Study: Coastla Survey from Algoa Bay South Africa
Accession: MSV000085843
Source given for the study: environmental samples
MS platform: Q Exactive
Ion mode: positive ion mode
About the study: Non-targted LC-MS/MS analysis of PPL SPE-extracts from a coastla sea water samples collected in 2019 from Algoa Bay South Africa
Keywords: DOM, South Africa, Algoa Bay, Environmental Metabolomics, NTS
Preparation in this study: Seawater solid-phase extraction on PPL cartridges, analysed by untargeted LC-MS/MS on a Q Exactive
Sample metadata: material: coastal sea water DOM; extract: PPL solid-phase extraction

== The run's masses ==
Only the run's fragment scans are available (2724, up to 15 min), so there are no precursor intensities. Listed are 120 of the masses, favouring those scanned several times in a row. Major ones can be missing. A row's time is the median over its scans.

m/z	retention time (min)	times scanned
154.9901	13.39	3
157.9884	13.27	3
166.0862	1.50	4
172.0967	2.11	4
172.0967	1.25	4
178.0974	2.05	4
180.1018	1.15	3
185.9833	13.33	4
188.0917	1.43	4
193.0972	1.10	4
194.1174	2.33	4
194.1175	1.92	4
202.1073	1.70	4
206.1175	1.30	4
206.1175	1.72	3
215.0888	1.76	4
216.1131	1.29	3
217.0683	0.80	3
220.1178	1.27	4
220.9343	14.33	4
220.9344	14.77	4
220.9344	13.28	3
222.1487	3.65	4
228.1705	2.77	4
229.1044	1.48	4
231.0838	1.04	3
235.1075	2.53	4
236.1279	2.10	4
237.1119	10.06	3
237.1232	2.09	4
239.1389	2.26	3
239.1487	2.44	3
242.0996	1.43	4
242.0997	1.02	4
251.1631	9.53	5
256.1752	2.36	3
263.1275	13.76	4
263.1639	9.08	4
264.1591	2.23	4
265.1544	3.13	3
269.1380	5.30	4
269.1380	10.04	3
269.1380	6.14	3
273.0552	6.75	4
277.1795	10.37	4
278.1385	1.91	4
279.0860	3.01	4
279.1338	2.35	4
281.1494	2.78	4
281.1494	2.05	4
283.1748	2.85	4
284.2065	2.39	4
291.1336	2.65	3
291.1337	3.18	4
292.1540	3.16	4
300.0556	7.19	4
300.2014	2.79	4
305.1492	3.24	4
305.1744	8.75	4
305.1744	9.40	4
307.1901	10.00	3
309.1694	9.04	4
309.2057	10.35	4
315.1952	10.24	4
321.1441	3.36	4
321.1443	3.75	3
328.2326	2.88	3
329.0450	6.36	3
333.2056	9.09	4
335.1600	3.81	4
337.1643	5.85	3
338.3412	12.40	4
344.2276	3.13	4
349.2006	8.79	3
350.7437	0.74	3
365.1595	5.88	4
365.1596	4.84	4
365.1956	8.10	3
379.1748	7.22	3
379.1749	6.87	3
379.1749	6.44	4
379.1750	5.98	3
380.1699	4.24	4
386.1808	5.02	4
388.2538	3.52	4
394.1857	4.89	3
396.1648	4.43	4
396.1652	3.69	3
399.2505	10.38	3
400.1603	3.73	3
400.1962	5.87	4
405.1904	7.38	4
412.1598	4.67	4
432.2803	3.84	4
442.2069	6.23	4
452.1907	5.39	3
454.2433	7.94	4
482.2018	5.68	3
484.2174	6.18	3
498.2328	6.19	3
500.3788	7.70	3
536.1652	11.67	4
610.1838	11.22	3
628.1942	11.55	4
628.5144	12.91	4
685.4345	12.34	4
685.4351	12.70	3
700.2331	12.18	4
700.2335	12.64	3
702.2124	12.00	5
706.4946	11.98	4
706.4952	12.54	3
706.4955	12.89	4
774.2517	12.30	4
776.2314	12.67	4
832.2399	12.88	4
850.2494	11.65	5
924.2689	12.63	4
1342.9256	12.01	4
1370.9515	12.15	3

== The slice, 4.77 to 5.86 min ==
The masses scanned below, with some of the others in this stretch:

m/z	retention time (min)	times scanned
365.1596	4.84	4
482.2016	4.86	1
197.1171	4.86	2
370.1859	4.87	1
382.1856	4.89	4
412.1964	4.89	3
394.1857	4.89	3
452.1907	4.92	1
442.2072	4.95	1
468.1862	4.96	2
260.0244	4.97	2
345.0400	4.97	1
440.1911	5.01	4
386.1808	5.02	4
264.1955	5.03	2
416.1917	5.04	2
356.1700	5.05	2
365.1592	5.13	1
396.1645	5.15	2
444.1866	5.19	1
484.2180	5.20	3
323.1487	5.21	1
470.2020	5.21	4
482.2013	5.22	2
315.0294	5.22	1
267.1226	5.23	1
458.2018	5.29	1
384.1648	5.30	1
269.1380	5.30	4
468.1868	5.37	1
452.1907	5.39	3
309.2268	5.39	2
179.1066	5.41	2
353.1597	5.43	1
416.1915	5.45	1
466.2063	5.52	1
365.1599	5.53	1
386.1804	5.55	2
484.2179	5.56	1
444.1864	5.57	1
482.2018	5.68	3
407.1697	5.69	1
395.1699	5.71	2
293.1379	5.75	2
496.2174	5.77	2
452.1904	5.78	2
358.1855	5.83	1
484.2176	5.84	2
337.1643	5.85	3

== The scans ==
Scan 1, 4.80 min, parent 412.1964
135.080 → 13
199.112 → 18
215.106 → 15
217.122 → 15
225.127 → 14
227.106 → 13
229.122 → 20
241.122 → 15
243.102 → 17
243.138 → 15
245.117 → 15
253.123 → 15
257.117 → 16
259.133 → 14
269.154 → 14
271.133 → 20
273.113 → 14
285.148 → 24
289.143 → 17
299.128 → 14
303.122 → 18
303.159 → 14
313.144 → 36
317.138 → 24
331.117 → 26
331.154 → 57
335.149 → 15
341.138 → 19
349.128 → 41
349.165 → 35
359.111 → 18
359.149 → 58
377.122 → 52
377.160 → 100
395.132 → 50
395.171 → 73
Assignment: Ion C20H30NO8+, likely [M+NH4]+ of C20H26O8; structure open.
Annotated peaks:
  395.171 = C20H27O8+
  377.160 = C20H25O7+
  359.149 = C20H23O6+
  349.165 = C19H25O6+
  349.128 = C18H21O7+
  341.138 = C20H21O5+
  335.149 = C18H23O6+
  331.154 = C19H23O5+
  331.117 = C18H19O6+
  317.138 = C18H21O5+
  313.144 = C19H21O4+
  303.159 = C18H23O4+
  303.122 = C17H19O5+
  299.128 = C18H19O4+
  289.143 = C17H21O4+
  285.148 = C18H21O3+
  271.133 = C17H19O3+
  269.154 = C18H21O2+
  259.133 = C16H19O3+
  253.123 = C17H17O2+
  245.117 = C15H17O3+
  243.138 = C16H19O2+
  229.122 = C15H17O2+
  225.127 = C16H17O+
  217.122 = C14H17O2+
  215.106 = C14H15O2+
  199.112 = C14H15O+

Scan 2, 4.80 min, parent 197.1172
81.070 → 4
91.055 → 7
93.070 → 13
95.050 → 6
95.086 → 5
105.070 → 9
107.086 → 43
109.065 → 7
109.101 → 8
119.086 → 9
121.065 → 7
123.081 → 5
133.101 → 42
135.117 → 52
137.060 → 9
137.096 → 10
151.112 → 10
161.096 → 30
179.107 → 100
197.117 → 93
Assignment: [M+H]+, C11H16O3, CC1(C)CC(O)CC2(C)OC(=O)C=C12, Loliolide [level 2]. (Benzofurans).
Annotated peaks:
  197.117 = C11H17O3+ (precursor)
  179.107 = C11H15O2+
  151.112 = C10H15O+
  137.096 = C9H13O+
  137.060 = C8H9O2+
  135.117 = C10H15+
  121.065 = C8H9O+
  119.086 = C9H11+
  109.101 = C8H13+
  109.065 = C7H9O+
  107.086 = C8H11+
  105.070 = C8H9+
  95.086 = C7H11+
  95.050 = C6H7O+
  93.070 = C7H9+
  91.055 = C7H7+
  81.070 = C6H9+

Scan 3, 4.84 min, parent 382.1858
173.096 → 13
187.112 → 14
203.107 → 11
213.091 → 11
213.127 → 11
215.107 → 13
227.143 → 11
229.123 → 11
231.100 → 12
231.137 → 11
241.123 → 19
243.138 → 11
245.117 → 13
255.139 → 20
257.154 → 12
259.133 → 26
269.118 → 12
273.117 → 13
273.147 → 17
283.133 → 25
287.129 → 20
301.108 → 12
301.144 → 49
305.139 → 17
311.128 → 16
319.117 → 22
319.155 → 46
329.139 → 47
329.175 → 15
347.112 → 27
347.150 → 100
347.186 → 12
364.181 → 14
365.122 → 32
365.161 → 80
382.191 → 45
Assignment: Ion C19H28NO7+, likely [M+NH4]+ of C19H24O7; structure open.
Annotated peaks:
  382.191 = C19H28NO7+ (precursor)
  365.161 = C19H25O7+
  347.150 = C19H23O6+
  329.139 = C19H21O5+
  319.155 = C18H23O5+
  319.117 = C17H19O6+
  311.128 = C19H19O4+
  305.139 = C17H21O5+
  301.144 = C18H21O4+
  287.129 = C17H19O4+
  283.133 = C18H19O3+
  269.118 = C17H17O3+
  259.133 = C16H19O3+
  257.154 = C17H21O2+
  255.139 = C17H19O2+
  245.117 = C15H17O3+
  243.138 = C16H19O2+
  241.123 = C16H17O2+
  231.137 = C15H19O2+
  229.123 = C15H17O2+
  227.143 = C16H19O+
  215.107 = C14H15O2+
  213.127 = C15H17O+
  203.107 = C13H15O2+
  187.112 = C13H15O+

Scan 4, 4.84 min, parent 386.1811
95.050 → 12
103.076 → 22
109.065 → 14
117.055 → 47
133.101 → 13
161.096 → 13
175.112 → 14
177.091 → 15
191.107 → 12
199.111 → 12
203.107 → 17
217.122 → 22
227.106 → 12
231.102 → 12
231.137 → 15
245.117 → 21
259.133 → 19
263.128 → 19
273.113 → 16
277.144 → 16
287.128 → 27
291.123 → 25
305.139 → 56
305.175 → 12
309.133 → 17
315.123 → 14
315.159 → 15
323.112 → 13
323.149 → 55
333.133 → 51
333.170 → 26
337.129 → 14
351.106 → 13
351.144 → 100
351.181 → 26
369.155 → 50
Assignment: Ion C18H28NO8+, likely [M+NH4]+ of C18H24O8; structure open.
Annotated peaks:
  369.155 = C18H25O8+
  351.144 = C18H23O7+
  337.129 = C17H21O7+
  333.133 = C18H21O6+
  323.149 = C17H23O6+
  323.112 = C16H19O7+
  315.123 = C18H19O5+
  309.133 = C16H21O6+
  305.139 = C17H21O5+
  291.123 = C16H19O5+
  287.128 = C17H19O4+
  277.144 = C16H21O4+
  273.113 = C16H17O4+
  263.128 = C15H19O4+
  259.133 = C16H19O3+
  245.117 = C15H17O3+
  231.137 = C15H19O2+
  227.106 = C15H15O2+
  217.122 = C14H17O2+
  203.107 = C13H15O2+
  199.111 = C14H15O+
  191.107 = C12H15O2+
  177.091 = C11H13O2+
  175.112 = C12H15O+
  117.055 = C5H9O3+
  109.065 = C7H9O+
  103.076 = C5H11O2+
  95.050 = C6H7O+

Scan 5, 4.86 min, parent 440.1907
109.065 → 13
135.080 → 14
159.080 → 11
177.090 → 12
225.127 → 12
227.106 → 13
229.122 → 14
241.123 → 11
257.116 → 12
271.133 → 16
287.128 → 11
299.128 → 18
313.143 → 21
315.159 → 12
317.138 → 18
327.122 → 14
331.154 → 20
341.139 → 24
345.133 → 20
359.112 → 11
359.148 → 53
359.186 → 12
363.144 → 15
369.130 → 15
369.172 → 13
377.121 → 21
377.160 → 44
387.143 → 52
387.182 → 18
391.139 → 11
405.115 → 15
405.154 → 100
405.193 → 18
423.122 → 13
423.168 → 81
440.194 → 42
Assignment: Ion C21H30NO9+, likely [M+NH4]+ of C21H26O9; structure open.
Annotated peaks:
  440.194 = C21H30NO9+ (precursor)
  405.154 = C21H25O8+
  391.139 = C20H23O8+
  387.143 = C21H23O7+
  377.160 = C20H25O7+
  363.144 = C19H23O7+
  359.148 = C20H23O6+
  345.133 = C19H21O6+
  341.139 = C20H21O5+
  331.154 = C19H23O5+
  327.122 = C19H19O5+
  317.138 = C18H21O5+
  315.159 = C19H23O4+
  313.143 = C19H21O4+
  299.128 = C18H19O4+
  287.128 = C17H19O4+
  271.133 = C17H19O3+
  241.123 = C16H17O2+
  229.122 = C15H17O2+
  227.106 = C15H15O2+
  225.127 = C16H17O+
  177.090 = C11H13O2+
  159.080 = C11H11O+
  109.065 = C7H9O+

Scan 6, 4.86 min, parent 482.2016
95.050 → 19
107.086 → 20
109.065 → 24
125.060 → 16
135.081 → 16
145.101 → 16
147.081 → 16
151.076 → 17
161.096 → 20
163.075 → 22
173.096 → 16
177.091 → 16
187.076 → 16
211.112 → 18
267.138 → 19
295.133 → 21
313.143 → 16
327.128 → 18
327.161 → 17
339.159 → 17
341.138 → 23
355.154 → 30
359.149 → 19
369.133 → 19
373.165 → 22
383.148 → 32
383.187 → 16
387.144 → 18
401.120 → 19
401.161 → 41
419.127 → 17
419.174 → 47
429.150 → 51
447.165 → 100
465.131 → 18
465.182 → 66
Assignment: Ion C23H32NO10+, likely [M+NH4]+ of C23H28O10; structure open.
Annotated peaks:
  447.165 = C23H27O9+
  387.144 = C21H23O7+
  373.165 = C21H25O6+
  369.133 = C21H21O6+
  359.149 = C20H23O6+
  355.154 = C21H23O5+
  341.138 = C20H21O5+
  339.159 = C21H23O4+
  327.128 = C12H23O10+
  313.143 = C19H21O4+
  267.138 = C18H19O2+
  211.112 = C15H15O+
  187.076 = C12H11O2+
  177.091 = C11H13O2+
  163.075 = C10H11O2+
  151.076 = C9H11O2+
  147.081 = C10H11O+
  125.060 = C7H9O2+
  109.065 = C7H9O+
  107.086 = C8H11+
  95.050 = C6H7O+

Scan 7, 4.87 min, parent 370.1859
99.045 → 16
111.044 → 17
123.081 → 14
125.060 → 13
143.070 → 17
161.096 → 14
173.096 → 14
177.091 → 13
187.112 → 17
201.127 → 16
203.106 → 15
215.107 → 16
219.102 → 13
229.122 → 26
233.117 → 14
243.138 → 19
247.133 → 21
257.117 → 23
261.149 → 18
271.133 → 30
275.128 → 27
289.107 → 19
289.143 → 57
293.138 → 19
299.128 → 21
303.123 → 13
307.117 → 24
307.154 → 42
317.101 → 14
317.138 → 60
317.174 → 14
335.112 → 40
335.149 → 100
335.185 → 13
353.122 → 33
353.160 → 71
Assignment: Ion C18H28NO7+, likely [M+NH4]+ of C18H24O7; structure open.
Annotated peaks:
  353.160 = C18H25O7+
  335.149 = C18H23O6+
  317.138 = C18H21O5+
  307.154 = C17H23O5+
  307.117 = C16H19O6+
  303.123 = C17H19O5+
  299.128 = C18H19O4+
  293.138 = C16H21O5+
  289.143 = C17H21O4+
  289.107 = C16H17O5+
  275.128 = C16H19O4+
  271.133 = C17H19O3+
  261.149 = C16H21O3+
  257.117 = C16H17O3+
  247.133 = C15H19O3+
  243.138 = C16H19O2+
  233.117 = C14H17O3+
  229.122 = C15H17O2+
  219.102 = C13H15O3+
  203.106 = C13H15O2+
  201.127 = C14H17O+
  187.112 = C13H15O+
  177.091 = C11H13O2+
  143.070 = C7H11O3+
  125.060 = C7H9O2+
  111.044 = C6H7O2+
  99.045 = C5H7O2+

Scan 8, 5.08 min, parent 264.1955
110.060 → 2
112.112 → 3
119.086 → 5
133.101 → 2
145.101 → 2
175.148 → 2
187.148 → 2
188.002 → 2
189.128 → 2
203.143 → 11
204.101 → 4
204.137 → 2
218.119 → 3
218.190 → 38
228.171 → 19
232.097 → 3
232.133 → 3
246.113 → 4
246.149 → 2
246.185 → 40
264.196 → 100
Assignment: Ion C16H26NO2+, likely [M+H]+ of C16H25NO2; structure open.
Annotated peaks:
  264.196 = C16H26NO2+ (precursor)
  246.185 = C16H24NO+
  218.190 = C15H24N+
  203.143 = C14H19O+
  189.128 = C13H17O+
  187.148 = C14H19+
  175.148 = C13H19+
  119.086 = C9H11+
  112.112 = C7H14N+
  110.060 = C6H8NO+

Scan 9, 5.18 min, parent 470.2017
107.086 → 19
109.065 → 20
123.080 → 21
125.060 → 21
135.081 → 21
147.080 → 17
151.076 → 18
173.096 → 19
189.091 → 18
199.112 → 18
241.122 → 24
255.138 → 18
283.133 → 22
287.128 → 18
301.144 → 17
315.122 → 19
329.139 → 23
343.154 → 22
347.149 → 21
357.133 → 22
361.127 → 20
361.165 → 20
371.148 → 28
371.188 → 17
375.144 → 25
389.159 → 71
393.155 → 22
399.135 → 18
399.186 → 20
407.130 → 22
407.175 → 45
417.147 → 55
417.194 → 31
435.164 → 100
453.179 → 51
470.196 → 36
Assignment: Ion C22H32NO10+, likely [M+NH4]+ of C22H28O10; structure open.
Annotated peaks:
  435.164 = C22H27O9+
  393.155 = C20H25O8+
  389.159 = C21H25O7+
  375.144 = C20H23O7+
  371.148 = C21H23O6+
  361.165 = C20H25O6+
  357.133 = C20H21O6+
  347.149 = C19H23O6+
  343.154 = C20H23O5+
  329.139 = C19H21O5+
  301.144 = C18H21O4+
  287.128 = C17H19O4+
  255.138 = C17H19O2+
  241.122 = C16H17O2+
  199.112 = C14H15O+
  189.091 = C12H13O2+
  151.076 = C9H11O2+
  147.080 = C10H11O+
  125.060 = C7H9O2+
  109.065 = C7H9O+
  107.086 = C8H11+

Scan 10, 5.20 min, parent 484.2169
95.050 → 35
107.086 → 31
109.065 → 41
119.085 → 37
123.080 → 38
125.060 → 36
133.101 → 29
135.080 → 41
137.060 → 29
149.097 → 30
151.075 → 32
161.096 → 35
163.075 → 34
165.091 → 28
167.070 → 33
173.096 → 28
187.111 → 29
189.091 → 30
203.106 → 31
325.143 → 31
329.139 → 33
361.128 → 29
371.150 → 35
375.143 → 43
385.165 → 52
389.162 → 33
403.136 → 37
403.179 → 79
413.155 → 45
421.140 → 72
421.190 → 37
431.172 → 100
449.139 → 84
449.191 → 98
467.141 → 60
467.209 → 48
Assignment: Ion C23H34NO10+, likely [M+NH4]+ of C23H30O10; structure open.
Annotated peaks:
  385.165 = C22H25O6+
  375.143 = C20H23O7+
  325.143 = C20H21O4+
  203.106 = C13H15O2+
  189.091 = C12H13O2+
  187.111 = C13H15O+
  167.070 = C9H11O3+
  165.091 = C10H13O2+
  163.075 = C10H11O2+
  151.075 = C9H11O2+
  149.097 = C10H13O+
  137.060 = C8H9O2+
  125.060 = C7H9O2+
  119.085 = C9H11+
  109.065 = C7H9O+
  107.086 = C8H11+
  95.050 = C6H7O+

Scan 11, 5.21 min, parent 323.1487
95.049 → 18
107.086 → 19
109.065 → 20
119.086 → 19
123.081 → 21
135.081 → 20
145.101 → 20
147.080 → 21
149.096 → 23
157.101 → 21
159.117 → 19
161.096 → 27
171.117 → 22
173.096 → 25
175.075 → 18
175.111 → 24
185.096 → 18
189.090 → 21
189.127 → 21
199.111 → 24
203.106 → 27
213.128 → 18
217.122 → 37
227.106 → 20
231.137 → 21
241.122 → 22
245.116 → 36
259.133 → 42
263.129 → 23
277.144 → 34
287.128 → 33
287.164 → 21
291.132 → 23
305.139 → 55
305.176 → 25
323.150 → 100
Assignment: Ion formula C17H23O6+; adduct and structure open.
Annotated peaks:
  323.150 = C17H23O6+ (precursor)
  305.139 = C17H21O5+
  287.128 = C17H19O4+
  277.144 = C16H21O4+
  259.133 = C16H19O3+
  245.116 = C15H17O3+
  241.122 = C16H17O2+
  231.137 = C15H19O2+
  227.106 = C15H15O2+
  217.122 = C14H17O2+
  213.128 = C15H17O+
  203.106 = C13H15O2+
  199.111 = C14H15O+
  189.127 = C13H17O+
  189.090 = C12H13O2+
  185.096 = C13H13O+
  175.111 = C12H15O+
  175.075 = C11H11O2+
  171.117 = C13H15+
  159.117 = C12H15+
  157.101 = C12H13+
  149.096 = C10H13O+
  147.080 = C10H11O+
  119.086 = C9H11+
  109.065 = C7H9O+
  107.086 = C8H11+
  95.049 = C6H7O+

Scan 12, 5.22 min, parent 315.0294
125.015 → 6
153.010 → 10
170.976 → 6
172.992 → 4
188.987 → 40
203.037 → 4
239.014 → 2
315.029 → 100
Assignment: Ion C13H13Cl2N2O3+, likely [M+H]+ of C13H12Cl2N2O3; structure open. Likely class: Benzene and substituted derivatives.
Chance of each structure for C13H12Cl2N2O3 [M+H]+:
  O=C(CO)OC(Cn1ccnc1)c1ccc(Cl)cc1Cl (in silico): 0.17
  2-[1-(2,4-dichlorophenyl)-2-imidazol-1-ylethoxy]acetic acid, O=C(O)COC(Cn1ccnc1)c1ccc(Cl)cc1Cl: 0.08
  other: 0.75
Annotated peaks:
  315.029 = C13H13Cl2N2O3+ (precursor)
  239.014 = C11H9Cl2N2+
  203.037 = C11H8ClN2+
  188.987 = C8H7Cl2O+
  172.992 = C8H7Cl2+
  170.976 = C8H5Cl2+
  153.010 = C8H6ClO+
  125.015 = C7H6Cl+

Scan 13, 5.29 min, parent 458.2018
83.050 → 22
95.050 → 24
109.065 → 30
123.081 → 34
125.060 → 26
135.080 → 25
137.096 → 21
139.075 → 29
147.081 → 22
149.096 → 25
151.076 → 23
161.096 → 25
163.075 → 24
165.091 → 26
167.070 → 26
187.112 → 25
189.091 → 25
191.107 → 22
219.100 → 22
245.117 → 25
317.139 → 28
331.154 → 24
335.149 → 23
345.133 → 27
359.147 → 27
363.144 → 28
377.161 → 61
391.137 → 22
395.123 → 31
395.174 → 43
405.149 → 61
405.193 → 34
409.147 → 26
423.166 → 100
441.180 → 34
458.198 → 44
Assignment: Ion C21H32NO10+, likely [M+NH4]+ of C21H28O10; structure open.
Annotated peaks:
  458.198 = C21H32NO10+ (precursor)
  423.166 = C21H27O9+
  377.161 = C20H25O7+
  363.144 = C19H23O7+
  345.133 = C19H21O6+
  335.149 = C18H23O6+
  331.154 = C19H23O5+
  317.139 = C18H21O5+
  245.117 = C15H17O3+
  191.107 = C12H15O2+
  189.091 = C12H13O2+
  187.112 = C13H15O+
  167.070 = C9H11O3+
  165.091 = C10H13O2+
  163.075 = C10H11O2+
  151.076 = C9H11O2+
  149.096 = C10H13O+
  147.081 = C10H11O+
  139.075 = C8H11O2+
  137.096 = C9H13O+
  125.060 = C7H9O2+
  109.065 = C7H9O+
  95.050 = C6H7O+
  83.050 = C5H7O+

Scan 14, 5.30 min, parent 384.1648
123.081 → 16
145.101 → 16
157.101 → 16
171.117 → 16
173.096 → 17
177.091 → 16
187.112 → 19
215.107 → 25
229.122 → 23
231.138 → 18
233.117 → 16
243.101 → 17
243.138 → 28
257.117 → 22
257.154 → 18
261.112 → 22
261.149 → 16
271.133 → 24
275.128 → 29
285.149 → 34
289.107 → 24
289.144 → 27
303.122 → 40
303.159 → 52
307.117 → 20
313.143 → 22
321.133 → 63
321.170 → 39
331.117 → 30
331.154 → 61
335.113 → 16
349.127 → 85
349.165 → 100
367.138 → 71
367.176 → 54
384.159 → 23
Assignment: Ion C18H26NO8+, likely [M+NH4]+ of C18H22O8; structure open.
Annotated peaks:
  367.138 = C18H23O8+
  349.127 = C18H21O7+
  335.113 = C17H19O7+
  331.117 = C18H19O6+
  321.133 = C17H21O6+
  307.117 = C16H19O6+
  303.122 = C17H19O5+
  289.144 = C17H21O4+
  289.107 = C16H17O5+
  275.128 = C16H19O4+
  271.133 = C17H19O3+
  261.149 = C16H21O3+
  261.112 = C15H17O4+
  257.154 = C17H21O2+
  257.117 = C16H17O3+
  243.138 = C16H19O2+
  243.101 = C15H15O3+
  233.117 = C14H17O3+
  231.138 = C15H19O2+
  229.122 = C15H17O2+
  215.107 = C14H15O2+
  187.112 = C13H15O+
  177.091 = C11H13O2+
  171.117 = C13H15+
  157.101 = C12H13+

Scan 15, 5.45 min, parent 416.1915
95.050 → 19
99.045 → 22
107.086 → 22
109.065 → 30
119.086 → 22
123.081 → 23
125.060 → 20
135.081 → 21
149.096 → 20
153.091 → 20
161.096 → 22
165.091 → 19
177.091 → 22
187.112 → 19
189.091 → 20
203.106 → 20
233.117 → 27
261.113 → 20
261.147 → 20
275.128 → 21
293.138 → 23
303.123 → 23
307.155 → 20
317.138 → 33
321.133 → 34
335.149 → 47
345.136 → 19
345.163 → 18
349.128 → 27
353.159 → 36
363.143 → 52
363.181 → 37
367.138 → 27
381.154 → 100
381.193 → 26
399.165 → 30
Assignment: Ion C19H30NO9+, likely [M+NH4]+ of C19H26O9; structure open.
Annotated peaks:
  399.165 = C19H27O9+
  381.154 = C19H25O8+
  367.138 = C18H23O8+
  363.143 = C19H23O7+
  353.159 = C18H25O7+
  349.128 = C18H21O7+
  335.149 = C18H23O6+
  321.133 = C17H21O6+
  317.138 = C18H21O5+
  307.155 = C17H23O5+
  303.123 = C17H19O5+
  293.138 = C16H21O5+
  275.128 = C16H19O4+
  233.117 = C14H17O3+
  203.106 = C13H15O2+
  189.091 = C12H13O2+
  187.112 = C13H15O+
  177.091 = C11H13O2+
  165.091 = C10H13O2+
  153.091 = C9H13O2+
  149.096 = C10H13O+
  125.060 = C7H9O2+
  119.086 = C9H11+
  109.065 = C7H9O+
  107.086 = C8H11+
  99.045 = C5H7O2+
  95.050 = C6H7O+

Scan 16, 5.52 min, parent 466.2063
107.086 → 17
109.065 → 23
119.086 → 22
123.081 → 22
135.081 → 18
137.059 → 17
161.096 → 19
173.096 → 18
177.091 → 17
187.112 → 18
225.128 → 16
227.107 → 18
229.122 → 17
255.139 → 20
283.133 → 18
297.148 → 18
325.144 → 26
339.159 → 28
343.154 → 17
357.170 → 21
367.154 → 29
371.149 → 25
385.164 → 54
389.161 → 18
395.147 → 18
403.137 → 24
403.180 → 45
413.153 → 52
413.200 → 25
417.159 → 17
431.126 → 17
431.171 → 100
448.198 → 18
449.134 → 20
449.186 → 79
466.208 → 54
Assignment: Ion C23H32NO9+, likely [M+NH4]+ of C23H28O9; structure open.
Annotated peaks:
  466.208 = C23H32NO9+ (precursor)
  448.198 = C23H30NO8+
  431.171 = C23H27O8+
  385.164 = C22H25O6+
  371.149 = C21H23O6+
  367.154 = C22H23O5+
  357.170 = C21H25O5+
  343.154 = C20H23O5+
  339.159 = C21H23O4+
  325.144 = C20H21O4+
  297.148 = C19H21O3+
  283.133 = C18H19O3+
  255.139 = C17H19O2+
  229.122 = C15H17O2+
  227.107 = C15H15O2+
  225.128 = C16H17O+
  187.112 = C13H15O+
  177.091 = C11H13O2+
  137.059 = C8H9O2+
  119.086 = C9H11+
  109.065 = C7H9O+
  107.086 = C8H11+

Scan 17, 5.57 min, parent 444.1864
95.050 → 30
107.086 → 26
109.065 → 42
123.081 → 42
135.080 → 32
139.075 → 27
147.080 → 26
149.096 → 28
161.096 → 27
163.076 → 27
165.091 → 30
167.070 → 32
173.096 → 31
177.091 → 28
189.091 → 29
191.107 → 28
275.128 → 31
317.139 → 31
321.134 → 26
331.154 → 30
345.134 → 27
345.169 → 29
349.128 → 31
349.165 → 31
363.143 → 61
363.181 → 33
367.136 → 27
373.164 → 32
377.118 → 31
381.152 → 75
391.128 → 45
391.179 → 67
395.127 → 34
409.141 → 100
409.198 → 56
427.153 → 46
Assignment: Ion C20H30NO10+, likely [M+NH4]+ of C20H26O10; structure open. This scan alone may not settle the call.
Annotated peaks:
  363.143 = C19H23O7+
  349.165 = C19H25O6+
  349.128 = C18H21O7+
  345.134 = C19H21O6+
  331.154 = C19H23O5+
  321.134 = C17H21O6+
  317.139 = C18H21O5+
  275.128 = C16H19O4+
  191.107 = C12H15O2+
  189.091 = C12H13O2+
  177.091 = C11H13O2+
  167.070 = C9H11O3+
  165.091 = C10H13O2+
  163.076 = C10H11O2+
  149.096 = C10H13O+
  147.080 = C10H11O+
  139.075 = C8H11O2+
  109.065 = C7H9O+
  107.086 = C8H11+
  95.050 = C6H7O+

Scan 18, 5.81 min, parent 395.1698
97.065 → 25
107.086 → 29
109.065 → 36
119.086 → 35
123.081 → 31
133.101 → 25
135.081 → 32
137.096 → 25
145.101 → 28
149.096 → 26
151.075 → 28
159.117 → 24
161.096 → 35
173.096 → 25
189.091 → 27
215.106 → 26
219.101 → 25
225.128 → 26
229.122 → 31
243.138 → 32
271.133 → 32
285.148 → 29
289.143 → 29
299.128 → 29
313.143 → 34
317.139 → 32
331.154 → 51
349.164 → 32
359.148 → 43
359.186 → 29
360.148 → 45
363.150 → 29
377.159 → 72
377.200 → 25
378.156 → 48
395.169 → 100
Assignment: Ion C20H27O8+, likely [M+H]+ of C20H26O8; structure open.
Annotated peaks:
  395.169 = C20H27O8+ (precursor)
  377.159 = C20H25O7+
  359.148 = C20H23O6+
  349.164 = C19H25O6+
  331.154 = C19H23O5+
  317.139 = C18H21O5+
  313.143 = C19H21O4+
  299.128 = C18H19O4+
  289.143 = C17H21O4+
  285.148 = C18H21O3+
  271.133 = C17H19O3+
  243.138 = C16H19O2+
  229.122 = C15H17O2+
  225.128 = C16H17O+
  215.106 = C14H15O2+
  189.091 = C12H13O2+
  159.117 = C12H15+
  151.075 = C9H11O2+
  149.096 = C10H13O+
  137.096 = C9H13O+
  119.086 = C9H11+
  109.065 = C7H9O+
  107.086 = C8H11+
  97.065 = C6H9O+

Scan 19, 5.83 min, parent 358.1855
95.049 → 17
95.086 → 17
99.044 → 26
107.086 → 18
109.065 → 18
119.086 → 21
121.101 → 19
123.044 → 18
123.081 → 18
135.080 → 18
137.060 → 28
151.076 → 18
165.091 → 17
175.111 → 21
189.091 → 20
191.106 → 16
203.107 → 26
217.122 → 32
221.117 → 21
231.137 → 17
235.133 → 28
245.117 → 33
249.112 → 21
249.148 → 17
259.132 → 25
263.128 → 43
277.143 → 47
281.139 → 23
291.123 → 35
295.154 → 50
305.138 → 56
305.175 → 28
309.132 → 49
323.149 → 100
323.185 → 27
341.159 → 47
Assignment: Ion C17H28NO7+, likely [M+NH4]+ of C17H24O7; structure open.
Annotated peaks:
  341.159 = C17H25O7+
  323.149 = C17H23O6+
  309.132 = C16H21O6+
  305.138 = C17H21O5+
  295.154 = C16H23O5+
  291.123 = C16H19O5+
  281.139 = C15H21O5+
  277.143 = C16H21O4+
  263.128 = C15H19O4+
  259.132 = C16H19O3+
  249.148 = C15H21O3+
  249.112 = C14H17O4+
  245.117 = C15H17O3+
  235.133 = C14H19O3+
  231.137 = C15H19O2+
  221.117 = C13H17O3+
  217.122 = C14H17O2+
  191.106 = C12H15O2+
  189.091 = C12H13O2+
  175.111 = C12H15O+
  165.091 = C10H13O2+
  151.076 = C9H11O2+
  137.060 = C8H9O2+
  123.044 = C7H7O2+
  119.086 = C9H11+
  109.065 = C7H9O+
  107.086 = C8H11+
  99.044 = C5H7O2+
  95.086 = C7H11+
  95.049 = C6H7O+

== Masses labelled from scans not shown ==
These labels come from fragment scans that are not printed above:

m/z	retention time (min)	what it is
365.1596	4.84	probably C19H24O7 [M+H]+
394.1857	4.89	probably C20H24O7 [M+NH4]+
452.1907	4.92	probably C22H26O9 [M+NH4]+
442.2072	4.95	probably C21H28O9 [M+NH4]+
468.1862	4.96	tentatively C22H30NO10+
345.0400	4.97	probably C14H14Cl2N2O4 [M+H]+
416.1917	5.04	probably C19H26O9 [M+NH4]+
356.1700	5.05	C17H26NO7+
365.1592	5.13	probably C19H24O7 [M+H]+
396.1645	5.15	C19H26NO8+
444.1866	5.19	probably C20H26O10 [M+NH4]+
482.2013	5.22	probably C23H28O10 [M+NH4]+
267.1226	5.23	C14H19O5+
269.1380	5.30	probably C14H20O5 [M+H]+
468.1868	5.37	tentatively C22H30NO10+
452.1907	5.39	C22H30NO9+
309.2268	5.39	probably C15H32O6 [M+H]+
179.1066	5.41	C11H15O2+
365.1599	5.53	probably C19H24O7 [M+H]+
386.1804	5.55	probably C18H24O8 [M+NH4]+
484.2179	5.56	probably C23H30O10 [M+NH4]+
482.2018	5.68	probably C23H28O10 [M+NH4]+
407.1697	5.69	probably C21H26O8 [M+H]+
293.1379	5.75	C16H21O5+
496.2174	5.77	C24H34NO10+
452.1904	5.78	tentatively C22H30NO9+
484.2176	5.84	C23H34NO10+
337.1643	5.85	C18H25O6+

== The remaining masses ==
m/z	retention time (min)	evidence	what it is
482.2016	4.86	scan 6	probably C23H28O10 [M+NH4]+
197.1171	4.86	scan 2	putatively Loliolide, C11H16O3 [M+H]+
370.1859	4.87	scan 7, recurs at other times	probably C18H24O7 [M+NH4]+ (perhaps background, or a peak's tail)
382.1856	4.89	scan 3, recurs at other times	probably C19H24O7 [M+NH4]+ (perhaps background, or a peak's tail)
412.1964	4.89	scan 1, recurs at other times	probably C20H26O8 [M+NH4]+ (perhaps background, or a peak's tail)
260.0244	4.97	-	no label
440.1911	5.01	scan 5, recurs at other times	probably C21H26O9 [M+NH4]+ (perhaps background, or a peak's tail)
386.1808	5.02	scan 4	probably C18H24O8 [M+NH4]+
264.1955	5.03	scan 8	probably C16H25NO2 [M+H]+
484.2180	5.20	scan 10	probably C23H30O10 [M+NH4]+
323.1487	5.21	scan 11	C17H23O6+
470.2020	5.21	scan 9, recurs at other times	probably C22H28O10 [M+NH4]+ (perhaps background, or a peak's tail)
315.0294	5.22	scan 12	probably C13H12Cl2N2O3 [M+H]+
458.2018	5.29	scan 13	probably C21H28O10 [M+NH4]+
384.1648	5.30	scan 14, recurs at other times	probably C18H22O8 [M+NH4]+ (perhaps background, or a peak's tail)
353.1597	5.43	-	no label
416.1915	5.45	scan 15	probably C19H26O9 [M+NH4]+
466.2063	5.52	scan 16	probably C23H28O9 [M+NH4]+
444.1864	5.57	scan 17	probably C20H26O10 [M+NH4]+
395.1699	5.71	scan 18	probably C20H26O8 [M+H]+
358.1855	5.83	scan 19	probably C17H24O7 [M+NH4]+